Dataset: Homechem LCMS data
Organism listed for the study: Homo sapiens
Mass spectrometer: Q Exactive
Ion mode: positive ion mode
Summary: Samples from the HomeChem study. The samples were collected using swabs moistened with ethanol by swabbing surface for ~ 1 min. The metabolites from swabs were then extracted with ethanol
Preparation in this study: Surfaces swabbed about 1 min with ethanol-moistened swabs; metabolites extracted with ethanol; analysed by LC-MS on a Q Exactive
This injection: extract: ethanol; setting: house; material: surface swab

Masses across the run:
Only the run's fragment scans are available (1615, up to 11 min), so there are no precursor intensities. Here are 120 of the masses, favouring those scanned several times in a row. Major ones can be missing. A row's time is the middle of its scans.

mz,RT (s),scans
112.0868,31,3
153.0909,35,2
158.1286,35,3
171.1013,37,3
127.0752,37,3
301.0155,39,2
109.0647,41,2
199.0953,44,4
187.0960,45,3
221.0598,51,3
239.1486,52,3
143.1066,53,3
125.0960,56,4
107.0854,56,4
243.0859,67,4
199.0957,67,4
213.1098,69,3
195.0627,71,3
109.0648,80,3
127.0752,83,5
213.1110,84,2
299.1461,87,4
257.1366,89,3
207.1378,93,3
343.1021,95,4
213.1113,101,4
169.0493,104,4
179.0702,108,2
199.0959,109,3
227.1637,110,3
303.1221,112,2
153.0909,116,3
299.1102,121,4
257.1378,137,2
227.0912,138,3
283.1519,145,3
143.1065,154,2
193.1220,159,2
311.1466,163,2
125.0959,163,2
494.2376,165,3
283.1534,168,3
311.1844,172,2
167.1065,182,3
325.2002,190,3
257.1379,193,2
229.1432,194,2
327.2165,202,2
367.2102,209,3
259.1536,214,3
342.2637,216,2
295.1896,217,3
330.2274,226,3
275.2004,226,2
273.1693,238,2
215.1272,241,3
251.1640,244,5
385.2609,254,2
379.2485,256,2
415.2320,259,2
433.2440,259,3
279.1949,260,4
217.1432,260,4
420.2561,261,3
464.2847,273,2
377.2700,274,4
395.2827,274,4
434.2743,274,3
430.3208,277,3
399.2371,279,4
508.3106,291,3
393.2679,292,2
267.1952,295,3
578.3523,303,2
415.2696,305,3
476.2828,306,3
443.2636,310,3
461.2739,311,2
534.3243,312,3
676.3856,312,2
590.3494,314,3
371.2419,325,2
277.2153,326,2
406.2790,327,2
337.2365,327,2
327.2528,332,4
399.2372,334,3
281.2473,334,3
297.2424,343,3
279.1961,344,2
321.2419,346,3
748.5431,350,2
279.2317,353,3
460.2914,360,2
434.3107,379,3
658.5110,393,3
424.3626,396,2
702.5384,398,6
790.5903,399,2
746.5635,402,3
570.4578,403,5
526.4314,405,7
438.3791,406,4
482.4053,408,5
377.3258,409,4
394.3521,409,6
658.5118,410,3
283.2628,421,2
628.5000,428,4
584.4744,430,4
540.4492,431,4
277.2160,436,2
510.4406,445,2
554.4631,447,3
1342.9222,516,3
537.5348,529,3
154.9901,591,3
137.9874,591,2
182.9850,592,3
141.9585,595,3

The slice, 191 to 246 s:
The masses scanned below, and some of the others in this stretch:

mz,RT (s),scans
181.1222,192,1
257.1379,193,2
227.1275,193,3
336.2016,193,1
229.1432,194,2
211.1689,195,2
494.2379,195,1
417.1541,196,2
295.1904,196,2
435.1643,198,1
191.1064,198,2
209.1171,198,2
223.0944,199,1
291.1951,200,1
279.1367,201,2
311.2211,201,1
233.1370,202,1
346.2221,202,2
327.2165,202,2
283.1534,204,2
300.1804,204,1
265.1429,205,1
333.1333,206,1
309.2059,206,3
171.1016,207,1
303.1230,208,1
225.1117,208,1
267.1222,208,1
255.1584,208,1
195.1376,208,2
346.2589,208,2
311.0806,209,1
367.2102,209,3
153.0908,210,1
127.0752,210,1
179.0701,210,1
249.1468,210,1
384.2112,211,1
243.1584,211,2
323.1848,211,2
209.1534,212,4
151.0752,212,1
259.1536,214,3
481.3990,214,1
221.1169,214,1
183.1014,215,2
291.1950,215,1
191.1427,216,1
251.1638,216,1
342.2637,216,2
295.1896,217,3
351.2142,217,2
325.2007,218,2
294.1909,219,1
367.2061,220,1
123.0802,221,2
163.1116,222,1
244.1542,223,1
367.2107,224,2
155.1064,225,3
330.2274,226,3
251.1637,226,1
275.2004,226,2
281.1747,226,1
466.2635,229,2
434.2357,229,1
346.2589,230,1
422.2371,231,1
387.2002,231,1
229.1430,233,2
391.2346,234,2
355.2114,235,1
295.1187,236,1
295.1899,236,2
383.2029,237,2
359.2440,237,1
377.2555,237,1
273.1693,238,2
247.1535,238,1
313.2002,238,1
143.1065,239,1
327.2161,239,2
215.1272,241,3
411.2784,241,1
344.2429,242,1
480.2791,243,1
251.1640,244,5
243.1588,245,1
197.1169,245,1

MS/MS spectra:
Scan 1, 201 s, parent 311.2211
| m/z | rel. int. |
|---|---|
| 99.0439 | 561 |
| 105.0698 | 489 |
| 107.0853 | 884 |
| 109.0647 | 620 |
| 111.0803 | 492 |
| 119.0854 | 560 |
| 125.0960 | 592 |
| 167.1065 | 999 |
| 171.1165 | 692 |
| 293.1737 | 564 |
Ion formula C18H31O4+; adduct and structure open.
Annotated peaks: m/z 171.1165 C13H15+; m/z 167.1065 C10H15O2+ (loss of C8H16O2); m/z 119.0854 C9H11+ (loss of C9H20O4); m/z 111.0803 C7H11O+; m/z 109.0647 C7H9O+; m/z 107.0853 C8H11+; m/z 105.0698 C8H9+; m/z 99.0439 C5H7O2+

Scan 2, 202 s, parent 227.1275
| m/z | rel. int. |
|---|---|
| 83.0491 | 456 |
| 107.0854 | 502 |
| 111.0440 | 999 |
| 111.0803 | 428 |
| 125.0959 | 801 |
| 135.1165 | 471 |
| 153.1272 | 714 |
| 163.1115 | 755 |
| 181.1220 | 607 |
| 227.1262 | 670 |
Ion formula C12H19O4+; adduct and structure open.
Annotated peaks: m/z 227.1262 precursor; m/z 181.1220 C11H17O2+ (loss of CH2O2); m/z 163.1115 C11H15O+ (loss of CH2O2 + H2O); m/z 153.1272 C10H17O+ (loss of C2H2O3); m/z 135.1165 C10H15+ (loss of C2H4O4); m/z 111.0803 C7H11O+ (loss of C5H8O3); m/z 111.0440 C6H7O2+ (loss of C6H12O2); m/z 107.0854 C8H11+ (loss of C4H8O4); m/z 83.0491 C5H7O+ (loss of C7H12O3)

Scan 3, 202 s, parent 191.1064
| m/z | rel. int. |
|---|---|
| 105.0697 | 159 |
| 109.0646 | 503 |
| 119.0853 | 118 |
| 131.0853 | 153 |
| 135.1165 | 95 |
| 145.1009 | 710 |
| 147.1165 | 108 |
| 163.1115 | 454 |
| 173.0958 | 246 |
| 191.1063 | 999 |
Ion formula C12H15O2+; adduct and structure open.
Annotated peaks: m/z 191.1063 precursor; m/z 173.0958 C12H13O+ (loss of H2O); m/z 163.1115 C11H15O+ (loss of CO); m/z 147.1165 C11H15+ (loss of CO2); m/z 145.1009 C11H13+ (loss of CH2O2); m/z 135.1165 C10H15+ (loss of C2O2); m/z 131.0853 C10H11+ (loss of C2H4O2); m/z 119.0853 C9H11+ (loss of C3H4O2); m/z 109.0646 C7H9O+ (loss of C5H6O); m/z 105.0697 C8H9+ (loss of C4H6O2)

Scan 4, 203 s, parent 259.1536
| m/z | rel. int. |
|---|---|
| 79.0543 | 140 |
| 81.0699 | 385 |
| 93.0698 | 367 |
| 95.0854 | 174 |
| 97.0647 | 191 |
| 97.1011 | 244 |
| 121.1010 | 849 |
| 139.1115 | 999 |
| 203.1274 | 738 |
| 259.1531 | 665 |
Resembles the [M+H]+ spectrum of 10-Methoxy-10-oxodecanoic acid (COC(=O)CCCCCCCCC(=O)O, m/z 217.1434); the precursor differs by +C2H2O. (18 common, 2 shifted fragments) Likely C13H22O5, observed as [M+H]+. The link is tentative.
Annotated peaks: m/z 259.1531 precursor; m/z 203.1274 C10H19O4+ (loss of C3H4O); m/z 139.1115 C9H15O+ (loss of C4H8O4); m/z 121.1010 C9H13+ (loss of C4H10O5); m/z 97.1011 C7H13+ (loss of C6H10O5); m/z 97.0647 C6H9O+ (loss of C7H14O4); m/z 95.0854 C7H11+ (loss of C6H12O5); m/z 93.0698 C7H9+ (loss of C6H14O5); m/z 81.0699 C6H9+ (loss of C7H14O5); m/z 79.0543 C6H7+ (loss of C7H16O5)

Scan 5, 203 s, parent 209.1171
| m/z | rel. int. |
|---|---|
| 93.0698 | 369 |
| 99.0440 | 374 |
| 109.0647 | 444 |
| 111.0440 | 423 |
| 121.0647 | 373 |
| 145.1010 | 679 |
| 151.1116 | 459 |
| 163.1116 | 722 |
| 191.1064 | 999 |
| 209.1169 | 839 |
Ion formula C12H17O3+; adduct and structure open.
Annotated peaks: m/z 209.1169 precursor; m/z 191.1064 C12H15O2+ (loss of H2O); m/z 163.1116 C11H15O+ (loss of CH2O2); m/z 151.1116 C10H15O+ (loss of C2H2O2); m/z 145.1010 C11H13+ (loss of CH2O2 + H2O); m/z 121.0647 C8H9O+ (loss of C4H8O2); m/z 111.0440 C6H7O2+ (loss of C6H10O); m/z 109.0647 C7H9O+ (loss of C5H8O2); m/z 99.0440 C5H7O2+ (loss of C7H10O); m/z 93.0698 C7H9+ (loss of C5H8O3)

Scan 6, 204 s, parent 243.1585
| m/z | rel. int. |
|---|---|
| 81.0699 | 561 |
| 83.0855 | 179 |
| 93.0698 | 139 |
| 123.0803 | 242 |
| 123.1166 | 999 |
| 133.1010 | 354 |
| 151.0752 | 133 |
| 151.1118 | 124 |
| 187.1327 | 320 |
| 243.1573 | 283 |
Likely formula C13H22O4 ([M+H]+, ion C13H23O4+).
Annotated peaks: m/z 243.1573 precursor; m/z 187.1327 C10H19O3+ (loss of C3H4O); m/z 151.1118 C10H15O+ (loss of C3H8O3); m/z 133.1010 C10H13+; m/z 123.1166 C9H15+ (loss of C4H8O4); m/z 123.0803 C8H11O+ (loss of C5H12O3); m/z 93.0698 C7H9+ (loss of C6H14O4); m/z 83.0855 C6H11+ (loss of C7H12O4); m/z 81.0699 C6H9+ (loss of C7H14O4)

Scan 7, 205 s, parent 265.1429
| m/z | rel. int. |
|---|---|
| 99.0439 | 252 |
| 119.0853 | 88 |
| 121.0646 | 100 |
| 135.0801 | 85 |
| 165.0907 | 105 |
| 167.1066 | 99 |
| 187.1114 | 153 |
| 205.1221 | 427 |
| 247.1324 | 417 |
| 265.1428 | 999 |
Ion formula C15H21O4+; adduct and structure open.
Annotated peaks: m/z 265.1428 precursor; m/z 247.1324 C15H19O3+ (loss of H2O); m/z 205.1221 C13H17O2+ (loss of C2H4O2); m/z 187.1114 C13H15O+ (loss of C2H6O3); m/z 167.1066 C10H15O2+ (loss of C5H6O2); m/z 165.0907 C10H13O2+ (loss of C5H8O2); m/z 121.0646 C8H9O+ (loss of C7H12O3); m/z 119.0853 C9H11+ (loss of C6H10O4); m/z 99.0439 C5H7O2+ (loss of C10H14O2)

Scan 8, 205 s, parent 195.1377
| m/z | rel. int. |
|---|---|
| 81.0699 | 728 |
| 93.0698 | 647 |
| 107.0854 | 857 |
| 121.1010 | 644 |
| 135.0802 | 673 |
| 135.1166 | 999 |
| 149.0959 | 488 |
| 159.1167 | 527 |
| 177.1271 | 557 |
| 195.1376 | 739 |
Ion formula C12H19O2+; adduct and structure open.
Annotated peaks: m/z 195.1376 precursor; m/z 177.1271 C12H17O+ (loss of H2O); m/z 159.1167 C12H15+ (loss of 2 H2O); m/z 149.0959 C10H13O+ (loss of C2H6O); m/z 135.1166 C10H15+ (loss of C2H4O2); m/z 121.1010 C9H13+ (loss of C3H6O2); m/z 107.0854 C8H11+ (loss of C4H8O2); m/z 93.0698 C7H9+ (loss of C5H10O2); m/z 81.0699 C6H9+ (loss of C6H10O2)

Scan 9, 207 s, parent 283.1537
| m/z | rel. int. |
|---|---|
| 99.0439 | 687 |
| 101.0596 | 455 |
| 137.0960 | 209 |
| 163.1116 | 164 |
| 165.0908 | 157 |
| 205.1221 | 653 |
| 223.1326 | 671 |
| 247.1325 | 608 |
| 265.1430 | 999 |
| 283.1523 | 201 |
Ion formula C15H23O5+; adduct and structure open.
Annotated peaks: m/z 283.1523 precursor; m/z 265.1430 C15H21O4+ (loss of H2O); m/z 247.1325 C15H19O3+ (loss of 2 H2O); m/z 223.1326 C13H19O3+ (loss of C2H4O2); m/z 205.1221 C13H17O2+ (loss of C2H6O3); m/z 165.0908 C10H13O2+ (loss of C5H10O3); m/z 163.1116 C11H15O+ (loss of C4H8O4); m/z 137.0960 C9H13O+ (loss of C6H10O4); m/z 101.0596 C5H9O2+ (loss of C10H14O3); m/z 99.0439 C5H7O2+ (loss of C10H16O3)

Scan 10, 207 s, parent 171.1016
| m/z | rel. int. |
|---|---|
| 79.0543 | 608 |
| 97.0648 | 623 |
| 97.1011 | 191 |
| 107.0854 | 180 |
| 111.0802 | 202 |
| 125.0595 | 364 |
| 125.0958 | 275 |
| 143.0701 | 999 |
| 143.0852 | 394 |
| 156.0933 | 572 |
Ion formula C9H15O3+; adduct and structure open.
Annotated peaks: m/z 143.0701 C7H11O3+ (loss of C2H4); m/z 125.0595 C7H9O2+ (loss of C2H6O); m/z 111.0802 C7H11O+ (loss of C2H4O2); m/z 107.0854 C8H11+ (loss of CH2O2 + H2O); m/z 97.1011 C7H13+ (loss of C2H2O3); m/z 97.0648 C6H9O+ (loss of C3H6O2); m/z 79.0543 C6H7+ (loss of C3H8O3)

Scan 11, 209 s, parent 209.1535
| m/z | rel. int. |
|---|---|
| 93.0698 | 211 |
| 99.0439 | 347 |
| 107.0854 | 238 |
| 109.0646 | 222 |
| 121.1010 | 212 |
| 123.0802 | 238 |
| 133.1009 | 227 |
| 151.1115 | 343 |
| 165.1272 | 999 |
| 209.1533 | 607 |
Ion formula C13H21O2+; adduct and structure open.
Annotated peaks: m/z 209.1533 precursor; m/z 165.1272 C11H17O+ (loss of C2H4O); m/z 151.1115 C10H15O+ (loss of C3H6O); m/z 133.1009 C10H13+ (loss of C3H8O2); m/z 123.0802 C8H11O+ (loss of C5H10O); m/z 121.1010 C9H13+ (loss of C4H8O2); m/z 109.0646 C7H9O+ (loss of C6H12O); m/z 107.0854 C8H11+ (loss of C5H10O2); m/z 99.0439 C5H7O2+ (loss of C8H14); m/z 93.0698 C7H9+ (loss of C6H12O2)

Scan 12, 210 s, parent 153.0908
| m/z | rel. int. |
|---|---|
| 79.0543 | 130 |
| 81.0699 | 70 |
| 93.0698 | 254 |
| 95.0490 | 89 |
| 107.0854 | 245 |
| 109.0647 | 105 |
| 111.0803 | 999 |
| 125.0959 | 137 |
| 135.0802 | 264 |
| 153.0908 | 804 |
Ion formula C9H13O2+; adduct and structure open.
Annotated peaks: m/z 153.0908 precursor; m/z 111.0803 C7H11O+ (loss of C2H2O); m/z 109.0647 C7H9O+ (loss of C2H4O); m/z 107.0854 C8H11+ (loss of CH2O2); m/z 95.0490 C6H7O+ (loss of C3H6O); m/z 93.0698 C7H9+ (loss of C2H4O2); m/z 81.0699 C6H9+ (loss of C3H4O2); m/z 79.0543 C6H7+ (loss of C3H6O2)

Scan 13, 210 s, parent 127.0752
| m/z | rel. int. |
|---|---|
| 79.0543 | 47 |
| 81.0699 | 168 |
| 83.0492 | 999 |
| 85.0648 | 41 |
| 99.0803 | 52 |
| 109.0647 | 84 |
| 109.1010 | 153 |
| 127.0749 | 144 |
Ion formula C7H11O2+; adduct and structure open.
Annotated peaks: m/z 127.0749 precursor; m/z 109.0647 C7H9O+ (loss of H2O); m/z 99.0803 C6H11O+ (loss of CO); m/z 85.0648 C5H9O+ (loss of C2H2O); m/z 83.0492 C5H7O+ (loss of C2H4O); m/z 81.0699 C6H9+ (loss of CH2O2); m/z 79.0543 C6H7+ (loss of CH4O2)

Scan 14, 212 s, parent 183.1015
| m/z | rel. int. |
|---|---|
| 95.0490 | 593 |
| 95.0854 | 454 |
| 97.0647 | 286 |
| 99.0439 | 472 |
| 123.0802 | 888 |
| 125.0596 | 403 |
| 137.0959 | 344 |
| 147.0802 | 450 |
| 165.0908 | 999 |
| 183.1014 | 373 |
Ion formula C10H15O3+; adduct and structure open.
Annotated peaks: m/z 183.1014 precursor; m/z 165.0908 C10H13O2+ (loss of H2O); m/z 147.0802 C10H11O+ (loss of 2 H2O); m/z 137.0959 C9H13O+ (loss of CH2O2); m/z 125.0596 C7H9O2+ (loss of C3H6O); m/z 123.0802 C8H11O+ (loss of C2H4O2); m/z 99.0439 C5H7O2+ (loss of C5H8O); m/z 97.0647 C6H9O+ (loss of C4H6O2); m/z 95.0854 C7H11+ (loss of C3H4O3); m/z 95.0490 C6H7O+ (loss of C4H8O2)

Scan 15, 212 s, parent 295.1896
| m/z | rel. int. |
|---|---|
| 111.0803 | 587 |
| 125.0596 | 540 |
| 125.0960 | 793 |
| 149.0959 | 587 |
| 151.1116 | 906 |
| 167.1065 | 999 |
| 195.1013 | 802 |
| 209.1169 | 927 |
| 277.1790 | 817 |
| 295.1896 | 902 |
Ion formula C17H27O4+; adduct and structure open.
Annotated peaks: m/z 295.1896 precursor; m/z 277.1790 C17H25O3+ (loss of H2O); m/z 209.1169 C12H17O3+ (loss of C5H10O); m/z 195.1013 C11H15O3+ (loss of C6H12O); m/z 167.1065 C10H15O2+ (loss of C7H12O2); m/z 151.1116 C10H15O+ (loss of C7H12O3); m/z 149.0959 C10H13O+ (loss of C7H14O3); m/z 125.0596 C7H9O2+ (loss of C10H18O2); m/z 111.0803 C7H11O+ (loss of C10H16O3)

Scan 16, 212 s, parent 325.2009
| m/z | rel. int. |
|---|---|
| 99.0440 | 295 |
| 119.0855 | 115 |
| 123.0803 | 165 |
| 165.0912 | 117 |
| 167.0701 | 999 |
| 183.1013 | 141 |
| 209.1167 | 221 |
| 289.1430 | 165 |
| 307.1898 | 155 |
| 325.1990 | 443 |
Ion formula C18H29O5+; adduct and structure open.
Annotated peaks: m/z 325.1990 precursor; m/z 307.1898 C18H27O4+ (loss of H2O); m/z 209.1167 C12H17O3+ (loss of C6H12O2); m/z 183.1013 C10H15O3+ (loss of C8H14O2); m/z 167.0701 C9H11O3+ (loss of C9H18O2); m/z 165.0912 C10H13O2+ (loss of C8H16O3); m/z 123.0803 C8H11O+; m/z 119.0855 C9H11+; m/z 99.0440 C5H7O2+

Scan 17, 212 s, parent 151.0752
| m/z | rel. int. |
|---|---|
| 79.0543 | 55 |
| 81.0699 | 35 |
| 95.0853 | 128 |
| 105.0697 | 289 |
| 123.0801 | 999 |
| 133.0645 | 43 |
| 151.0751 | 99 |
Ion formula C9H11O2+; adduct and structure open.
Annotated peaks: m/z 151.0751 precursor; m/z 133.0645 C9H9O+ (loss of H2O); m/z 123.0801 C8H11O+ (loss of CO); m/z 105.0697 C8H9+ (loss of CH2O2); m/z 95.0853 C7H11+ (loss of C2O2); m/z 79.0543 C6H7+ (loss of C3H4O2)

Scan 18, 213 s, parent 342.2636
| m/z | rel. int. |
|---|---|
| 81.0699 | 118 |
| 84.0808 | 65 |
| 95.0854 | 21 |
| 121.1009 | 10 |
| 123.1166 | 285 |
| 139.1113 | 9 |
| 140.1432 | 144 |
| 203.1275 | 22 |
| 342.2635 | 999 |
Ion formula C19H36NO4+; adduct and structure open. Likely class: Fatty Acyls.
Annotated peaks: m/z 342.2635 precursor; m/z 203.1275 C10H19O4+ (loss of C9H17N); m/z 140.1432 C9H18N+; m/z 123.1166 C9H15+; m/z 95.0854 C7H11+; m/z 84.0808 C5H10N+; m/z 81.0699 C6H9+

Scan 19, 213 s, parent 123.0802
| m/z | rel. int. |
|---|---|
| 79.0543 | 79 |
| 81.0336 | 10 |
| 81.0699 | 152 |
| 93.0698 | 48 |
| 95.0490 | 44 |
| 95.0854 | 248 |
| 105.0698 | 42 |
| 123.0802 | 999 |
Ion formula C8H11O+; adduct and structure open.
Annotated peaks: m/z 123.0802 precursor; m/z 105.0698 C8H9+ (loss of H2O); m/z 95.0854 C7H11+ (loss of CO); m/z 95.0490 C6H7O+ (loss of C2H4); m/z 93.0698 C7H9+ (loss of CH2O); m/z 81.0699 C6H9+ (loss of C2H2O); m/z 79.0543 C6H7+ (loss of C2H4O)

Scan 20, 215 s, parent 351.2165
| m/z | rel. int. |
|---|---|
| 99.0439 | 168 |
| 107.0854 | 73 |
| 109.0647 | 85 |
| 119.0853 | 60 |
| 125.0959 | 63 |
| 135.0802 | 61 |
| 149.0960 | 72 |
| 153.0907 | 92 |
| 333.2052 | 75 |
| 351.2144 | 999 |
Ion formula C20H31O5+; adduct and structure open.
Annotated peaks: m/z 351.2144 precursor; m/z 333.2052 C20H29O4+ (loss of H2O); m/z 153.0907 C9H13O2+ (loss of C11H18O3); m/z 149.0960 C10H13O+; m/z 119.0853 C9H11+; m/z 109.0647 C7H9O+; m/z 107.0854 C8H11+; m/z 99.0439 C5H7O2+

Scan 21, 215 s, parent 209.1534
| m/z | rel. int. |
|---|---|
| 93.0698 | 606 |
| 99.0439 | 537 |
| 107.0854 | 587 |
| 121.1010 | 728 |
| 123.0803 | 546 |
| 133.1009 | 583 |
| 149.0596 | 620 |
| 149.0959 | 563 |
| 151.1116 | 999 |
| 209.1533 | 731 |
Ion formula C13H21O2+; adduct and structure open.
Annotated peaks: m/z 209.1533 precursor; m/z 151.1116 C10H15O+ (loss of C3H6O); m/z 149.0959 C10H13O+ (loss of C3H8O); m/z 133.1009 C10H13+ (loss of C3H8O2); m/z 123.0803 C8H11O+ (loss of C5H10O); m/z 121.1010 C9H13+ (loss of C4H8O2); m/z 107.0854 C8H11+ (loss of C5H10O2); m/z 99.0439 C5H7O2+ (loss of C8H14); m/z 93.0698 C7H9+ (loss of C6H12O2)

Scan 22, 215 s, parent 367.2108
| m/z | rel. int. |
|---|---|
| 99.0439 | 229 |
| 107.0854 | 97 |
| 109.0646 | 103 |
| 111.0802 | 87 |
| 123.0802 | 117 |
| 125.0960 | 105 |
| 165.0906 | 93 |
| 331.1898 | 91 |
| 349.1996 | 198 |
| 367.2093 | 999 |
Tentative composition C20H31O6+. This scan alone may not settle the call.
Annotated peaks: m/z 367.2093 precursor; m/z 349.1996 C20H29O5+ (loss of H2O); m/z 331.1898 C20H27O4+ (loss of 2 H2O); m/z 165.0906 C10H13O2+; m/z 123.0802 C8H11O+; m/z 111.0802 C7H11O+; m/z 109.0646 C7H9O+; m/z 107.0854 C8H11+; m/z 99.0439 C5H7O2+

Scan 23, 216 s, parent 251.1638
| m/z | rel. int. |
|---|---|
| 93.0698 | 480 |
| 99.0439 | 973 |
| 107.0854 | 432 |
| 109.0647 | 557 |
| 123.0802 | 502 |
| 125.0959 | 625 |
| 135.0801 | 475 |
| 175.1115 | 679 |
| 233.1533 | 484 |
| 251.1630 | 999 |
Likely formula C15H22O3 ([M+H]+, ion C15H23O3+).
Annotated peaks: m/z 251.1630 precursor; m/z 233.1533 C15H21O2+ (loss of H2O); m/z 175.1115 C12H15O+ (loss of C3H8O2); m/z 123.0802 C8H11O+ (loss of C7H12O2); m/z 109.0647 C7H9O+ (loss of C8H14O2); m/z 107.0854 C8H11+ (loss of C7H12O3); m/z 99.0439 C5H7O2+ (loss of C10H16O); m/z 93.0698 C7H9+ (loss of C8H14O3)

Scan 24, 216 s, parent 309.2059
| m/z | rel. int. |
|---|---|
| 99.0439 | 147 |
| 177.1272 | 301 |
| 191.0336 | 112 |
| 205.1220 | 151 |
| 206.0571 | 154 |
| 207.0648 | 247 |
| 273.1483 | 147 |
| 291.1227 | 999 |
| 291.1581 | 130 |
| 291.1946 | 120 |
Tentative composition C18H29O4+. Much of the strong signal is not assigned to this ion.

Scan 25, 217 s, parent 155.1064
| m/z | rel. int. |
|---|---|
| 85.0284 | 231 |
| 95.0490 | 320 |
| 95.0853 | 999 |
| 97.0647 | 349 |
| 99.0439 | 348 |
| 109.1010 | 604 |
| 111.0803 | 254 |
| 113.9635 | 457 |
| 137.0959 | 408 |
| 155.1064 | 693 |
Likely formula C9H14O2 ([M+H]+, ion C9H15O2+).
Annotated peaks: m/z 155.1064 precursor; m/z 137.0959 C9H13O+ (loss of H2O); m/z 111.0803 C7H11O+ (loss of C2H4O); m/z 109.1010 C8H13+ (loss of CH2O2); m/z 99.0439 C5H7O2+ (loss of C4H8); m/z 97.0647 C6H9O+ (loss of C3H6O); m/z 95.0853 C7H11+ (loss of C2H4O2); m/z 95.0490 C6H7O+ (loss of C3H8O); m/z 85.0284 C4H5O2+ (loss of C5H10)
Possible structures for C9H14O2 [M+H]+ (probability): 22% 4-Oxo-2-nonenal, CCCCCC(=O)C=CC=O; 11% 5-pentyl-3H-furan-2-one, CCCCCC1=CCC(=O)O1; 5% 4-hydroxynona-3,5-dien-2-one, CCCC=CC(O)=CC(C)=O; 3% 3Z-Nonen-2,5-dione, CCCCC(=O)C=CC(C)=O; 59% something else

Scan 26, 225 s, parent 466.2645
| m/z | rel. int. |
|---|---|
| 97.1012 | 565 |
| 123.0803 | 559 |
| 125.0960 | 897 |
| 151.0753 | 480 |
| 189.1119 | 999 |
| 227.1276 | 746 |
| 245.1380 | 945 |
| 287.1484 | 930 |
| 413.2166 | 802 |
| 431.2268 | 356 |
Tentative composition C21H40NO10+.
Annotated peaks: m/z 431.2268 C21H35O9+ (loss of H2O + NH3); m/z 413.2166 C21H33O8+ (loss of 2 H2O + NH3); m/z 287.1484 C14H23O6+ (loss of C7H17NO4); m/z 245.1380 C12H21O5+; m/z 227.1276 C12H19O4+; m/z 189.1119 C9H17O4+; m/z 151.0753 C9H11O2+; m/z 123.0803 C8H11O+; m/z 97.1012 C7H13+

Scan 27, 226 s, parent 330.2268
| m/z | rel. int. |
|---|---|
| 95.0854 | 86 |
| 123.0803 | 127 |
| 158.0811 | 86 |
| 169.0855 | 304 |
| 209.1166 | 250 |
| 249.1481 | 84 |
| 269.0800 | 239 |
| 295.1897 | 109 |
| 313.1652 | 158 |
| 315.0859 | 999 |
Ion formula C17H32NO5+; adduct and structure open. This scan alone may not settle the call. Much of the strong signal is not assigned to this ion.

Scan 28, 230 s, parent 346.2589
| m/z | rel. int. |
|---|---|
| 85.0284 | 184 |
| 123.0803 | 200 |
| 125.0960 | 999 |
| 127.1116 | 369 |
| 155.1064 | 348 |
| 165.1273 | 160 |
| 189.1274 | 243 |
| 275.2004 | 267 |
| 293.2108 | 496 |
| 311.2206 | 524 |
Likely formula C18H32O5 ([M+NH4]+, ion C18H36NO5+).
Annotated peaks: m/z 311.2206 C18H31O4+ (loss of H2O + NH3); m/z 293.2108 C18H29O3+ (loss of 2 H2O + NH3); m/z 275.2004 C18H27O2+; m/z 189.1274 C13H17O+; m/z 165.1273 C11H17O+; m/z 155.1064 C9H15O2+ (loss of C9H21NO3); m/z 127.1116 C8H15O+; m/z 123.0803 C8H11O+; m/z 85.0284 C4H5O2+

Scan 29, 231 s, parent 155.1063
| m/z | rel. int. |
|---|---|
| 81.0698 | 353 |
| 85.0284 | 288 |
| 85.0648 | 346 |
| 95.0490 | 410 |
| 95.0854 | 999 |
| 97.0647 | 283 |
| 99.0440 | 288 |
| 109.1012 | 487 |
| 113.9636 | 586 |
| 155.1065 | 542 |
Likely formula C9H14O2 ([M+H]+, ion C9H15O2+).
Annotated peaks: m/z 155.1065 precursor; m/z 109.1012 C8H13+ (loss of CH2O2); m/z 99.0440 C5H7O2+ (loss of C4H8); m/z 97.0647 C6H9O+ (loss of C3H6O); m/z 95.0854 C7H11+ (loss of C2H4O2); m/z 95.0490 C6H7O+ (loss of C3H8O); m/z 85.0648 C5H9O+ (loss of C4H6O); m/z 85.0284 C4H5O2+ (loss of C5H10); m/z 81.0698 C6H9+ (loss of C3H6O2)

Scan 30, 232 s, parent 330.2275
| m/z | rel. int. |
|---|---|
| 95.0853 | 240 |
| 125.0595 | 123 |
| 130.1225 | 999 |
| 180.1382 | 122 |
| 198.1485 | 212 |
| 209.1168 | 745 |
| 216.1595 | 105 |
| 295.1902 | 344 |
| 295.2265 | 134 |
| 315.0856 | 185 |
Ion formula C17H32NO5+; adduct and structure open. This scan alone may not settle the call.
Annotated peaks: m/z 295.1902 C17H27O4+ (loss of H2O + NH3); m/z 216.1595 C11H22NO3+ (loss of C6H10O2); m/z 198.1485 C11H20NO2+ (loss of C6H12O3); m/z 180.1382 C11H18NO+ (loss of C6H14O4); m/z 125.0595 C7H9O2+; m/z 95.0853 C7H11+

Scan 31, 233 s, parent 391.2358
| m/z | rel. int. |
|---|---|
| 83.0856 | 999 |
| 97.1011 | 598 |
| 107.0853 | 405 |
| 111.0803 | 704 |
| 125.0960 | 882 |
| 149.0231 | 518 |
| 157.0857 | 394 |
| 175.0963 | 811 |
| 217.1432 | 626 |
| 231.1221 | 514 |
Formula candidates: C17H35N4O4S+ 0.37. Fragments with one fitting formula: 157.0857 C8H13O3+, 111.0803 C7H11O+, 107.0853 C8H11+, 97.1011 C7H13+, 83.0856 C6H11+.

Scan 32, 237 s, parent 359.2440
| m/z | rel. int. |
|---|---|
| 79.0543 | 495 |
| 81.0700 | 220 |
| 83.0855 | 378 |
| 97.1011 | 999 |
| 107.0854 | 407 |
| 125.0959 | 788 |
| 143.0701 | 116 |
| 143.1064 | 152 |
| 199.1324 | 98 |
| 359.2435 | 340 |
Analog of Dibutyl nonanedioate (CCCCOC(=O)CCCCCCCC(=O)OCCCC); mass difference +58.0055, +C2H2O2. 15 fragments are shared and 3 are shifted. So [M+H]+ of C19H34O6. The scaffold is a hypothesis.
Annotated peaks: m/z 359.2435 precursor; m/z 143.1064 C8H15O2+; m/z 143.0701 C7H11O3+; m/z 107.0854 C8H11+; m/z 97.1011 C7H13+; m/z 83.0855 C6H11+; m/z 81.0700 C6H9+; m/z 79.0543 C6H7+

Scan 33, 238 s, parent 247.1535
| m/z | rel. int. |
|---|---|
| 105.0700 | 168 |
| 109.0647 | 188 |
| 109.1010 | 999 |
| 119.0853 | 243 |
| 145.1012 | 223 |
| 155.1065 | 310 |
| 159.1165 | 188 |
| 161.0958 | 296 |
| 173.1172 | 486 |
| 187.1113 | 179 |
Likely formula C12H22O5 ([M+H]+, ion C12H23O5+).
Annotated peaks: m/z 173.1172 C9H17O3+ (loss of C3H6O2); m/z 161.0958 C11H13O+; m/z 155.1065 C9H15O2+ (loss of C3H8O3); m/z 145.1012 C11H13+; m/z 119.0853 C9H11+; m/z 109.1010 C8H13+ (loss of C4H10O5); m/z 109.0647 C7H9O+; m/z 105.0700 C8H9+

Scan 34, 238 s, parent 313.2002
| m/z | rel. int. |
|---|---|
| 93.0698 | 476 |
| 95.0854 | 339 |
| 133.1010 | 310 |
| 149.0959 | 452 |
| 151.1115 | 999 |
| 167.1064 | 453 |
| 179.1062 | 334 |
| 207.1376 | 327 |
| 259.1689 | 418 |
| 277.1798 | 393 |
Ion formula C17H29O5+; adduct and structure open.
Annotated peaks: m/z 277.1798 C17H25O3+ (loss of 2 H2O); m/z 259.1689 C17H23O2+ (loss of 3 H2O); m/z 207.1376 C13H19O2+ (loss of C4H10O3); m/z 179.1062 C11H15O2+ (loss of C6H14O3); m/z 167.1064 C10H15O2+ (loss of C7H14O3); m/z 151.1115 C10H15O+ (loss of C7H14O4); m/z 149.0959 C10H13O+ (loss of C7H16O4); m/z 133.1010 C10H13+ (loss of C7H16O5); m/z 95.0854 C7H11+; m/z 93.0698 C7H9+

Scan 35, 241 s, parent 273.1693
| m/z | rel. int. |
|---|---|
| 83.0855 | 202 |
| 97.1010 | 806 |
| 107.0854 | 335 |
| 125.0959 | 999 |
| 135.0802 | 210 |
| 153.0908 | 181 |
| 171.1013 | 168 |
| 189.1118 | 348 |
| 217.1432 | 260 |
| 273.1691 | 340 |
Likely formula C14H24O5 ([M+H]+, ion C14H25O5+).
Annotated peaks: m/z 273.1691 precursor; m/z 217.1432 C11H21O4+ (loss of C3H4O); m/z 189.1118 C9H17O4+ (loss of C5H8O); m/z 171.1013 C9H15O3+ (loss of C5H10O2); m/z 153.0908 C9H13O2+ (loss of C5H12O3); m/z 107.0854 C8H11+ (loss of C6H14O5); m/z 97.1010 C7H13+ (loss of C7H12O5); m/z 83.0855 C6H11+ (loss of C8H14O5)

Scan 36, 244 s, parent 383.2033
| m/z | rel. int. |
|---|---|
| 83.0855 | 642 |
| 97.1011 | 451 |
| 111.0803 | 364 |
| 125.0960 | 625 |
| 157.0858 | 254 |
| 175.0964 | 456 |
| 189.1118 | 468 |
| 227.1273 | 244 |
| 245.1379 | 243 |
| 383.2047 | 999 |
Formula candidates: C18H32NaO7+ 0.50. Top candidate: [M+Na]+ of C18H32O7. If C18H32NaO7+: peaks explained: 245.1379 C12H21O5+, 227.1273 C12H19O4+, 189.1118 C9H17O4+, 175.0964 C8H15O4+, 157.0858 C8H13O3+, 111.0803 C7H11O+, 97.1011 C7H13+, 83.0855 C6H11+.

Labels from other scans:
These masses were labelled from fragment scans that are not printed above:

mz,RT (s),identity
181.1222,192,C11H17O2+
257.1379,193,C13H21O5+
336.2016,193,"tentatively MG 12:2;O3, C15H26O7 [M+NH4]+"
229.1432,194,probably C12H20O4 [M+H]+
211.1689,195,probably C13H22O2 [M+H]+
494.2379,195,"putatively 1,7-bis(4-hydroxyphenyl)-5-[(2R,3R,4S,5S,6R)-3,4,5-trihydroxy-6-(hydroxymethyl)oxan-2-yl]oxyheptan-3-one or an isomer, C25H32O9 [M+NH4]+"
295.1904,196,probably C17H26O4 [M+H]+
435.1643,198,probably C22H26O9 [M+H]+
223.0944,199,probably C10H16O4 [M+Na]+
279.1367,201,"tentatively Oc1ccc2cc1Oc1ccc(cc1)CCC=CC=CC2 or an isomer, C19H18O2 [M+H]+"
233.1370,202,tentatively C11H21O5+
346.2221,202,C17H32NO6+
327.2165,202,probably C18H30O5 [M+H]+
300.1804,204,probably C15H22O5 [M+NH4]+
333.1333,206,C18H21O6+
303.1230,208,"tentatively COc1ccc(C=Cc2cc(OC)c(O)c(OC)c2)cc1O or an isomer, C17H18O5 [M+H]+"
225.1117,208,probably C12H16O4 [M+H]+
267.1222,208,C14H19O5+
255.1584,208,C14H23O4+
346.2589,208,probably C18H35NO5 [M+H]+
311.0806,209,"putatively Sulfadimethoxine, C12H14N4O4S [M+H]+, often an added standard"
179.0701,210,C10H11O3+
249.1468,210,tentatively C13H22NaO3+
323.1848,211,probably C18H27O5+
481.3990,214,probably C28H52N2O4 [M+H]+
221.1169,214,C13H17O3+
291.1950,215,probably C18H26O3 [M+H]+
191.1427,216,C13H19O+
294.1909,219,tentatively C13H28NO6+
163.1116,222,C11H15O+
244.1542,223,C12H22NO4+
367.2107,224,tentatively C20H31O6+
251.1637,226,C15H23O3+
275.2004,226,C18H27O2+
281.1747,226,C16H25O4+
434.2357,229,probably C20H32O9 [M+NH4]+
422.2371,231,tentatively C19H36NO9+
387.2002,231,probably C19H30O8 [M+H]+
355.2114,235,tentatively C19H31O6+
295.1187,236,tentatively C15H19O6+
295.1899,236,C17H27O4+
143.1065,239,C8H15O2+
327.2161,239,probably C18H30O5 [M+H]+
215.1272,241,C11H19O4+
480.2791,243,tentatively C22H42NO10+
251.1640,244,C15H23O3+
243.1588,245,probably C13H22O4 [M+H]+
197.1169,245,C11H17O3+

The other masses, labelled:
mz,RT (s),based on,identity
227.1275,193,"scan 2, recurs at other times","C12H19O4+ (perhaps background, or a peak's tail)"
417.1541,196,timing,probably [M+H-H2O]+ of the molecule that gives 435.1643 (C22H26O9)
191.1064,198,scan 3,C12H15O2+
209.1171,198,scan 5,C12H17O3+
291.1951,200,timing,probably [M+H-2H2O]+ of the molecule that gives 327.2165 (C18H30O5)
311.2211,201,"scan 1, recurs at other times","C18H31O4+ (perhaps background, or a peak's tail)"
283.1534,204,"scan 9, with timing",probably [M+H]+ of the molecule that gives 300.1804 (C15H22O5)
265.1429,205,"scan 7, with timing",probably [M+H-H2O]+ of the molecule that gives 300.1804 (C15H22O5)
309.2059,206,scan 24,tentatively C18H29O4+ (the spectrum may be mixed)
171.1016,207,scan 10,C9H15O3+
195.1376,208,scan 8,C12H19O2+
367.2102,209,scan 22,tentatively C20H31O6+
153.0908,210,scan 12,C9H13O2+
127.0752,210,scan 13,C7H11O2+
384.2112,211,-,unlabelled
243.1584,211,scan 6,probably C13H22O4 [M+H]+
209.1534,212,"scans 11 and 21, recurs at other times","C13H21O2+ (perhaps background, or a peak's tail)"
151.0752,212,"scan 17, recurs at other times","C9H11O2+ (perhaps background, or a peak's tail)"
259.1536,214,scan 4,probably C13H22O5 [M+H]+
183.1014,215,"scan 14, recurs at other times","C10H15O3+ (perhaps background, or a peak's tail)"
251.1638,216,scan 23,probably C15H22O3 [M+H]+
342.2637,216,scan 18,C19H36NO4+
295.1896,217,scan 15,C17H27O4+
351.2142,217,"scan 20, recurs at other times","C20H31O5+ (perhaps background, or a peak's tail)"
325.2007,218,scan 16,C18H29O5+
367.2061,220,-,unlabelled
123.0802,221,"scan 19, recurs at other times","C8H11O+ (perhaps background, or a peak's tail)"
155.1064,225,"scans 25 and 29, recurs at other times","probably C9H14O2 [M+H]+ (perhaps background, or a peak's tail)"
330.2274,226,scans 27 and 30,probably C17H32NO5+ (the spectrum may be mixed)
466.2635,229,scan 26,tentatively C21H40NO10+
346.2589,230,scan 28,probably C18H32O5 [M+NH4]+
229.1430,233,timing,probably [M+H-H2O]+ of the molecule that gives 247.1535 (C12H22O5)
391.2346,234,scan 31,unlabelled
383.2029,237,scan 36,unlabelled
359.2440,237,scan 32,probably C19H34O6 [M+H]+
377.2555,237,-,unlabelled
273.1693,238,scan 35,probably C14H24O5 [M+H]+
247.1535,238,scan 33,probably C12H22O5 [M+H]+
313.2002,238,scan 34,C17H29O5+
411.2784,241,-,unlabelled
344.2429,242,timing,probably [M+NH4]+ of the molecule that gives 327.2161 (C18H30O5)

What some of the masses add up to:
- At 198 s, 2 masses probably come from one molecule, C22H26O9: 435.1643 [M+H]+ and 417.1541 [M+H-H2O]+.
- At 202 s, 2 masses probably come from one molecule, C18H30O5: 327.2165 [M+H]+ and 291.1951 [M+H-2H2O]+.
- At 204 s, 3 masses probably come from one molecule, C15H22O5: 300.1804 [M+NH4]+, 283.1534 [M+H]+ and 265.1429 [M+H-H2O]+.
- At 238 s, 2 masses probably come from one molecule, C12H22O5: 247.1535 [M+H]+ and 229.1430 [M+H-H2O]+.
- At 239 s, 2 masses probably come from one molecule, C18H30O5: 327.2161 [M+H]+ and 344.2429 [M+NH4]+.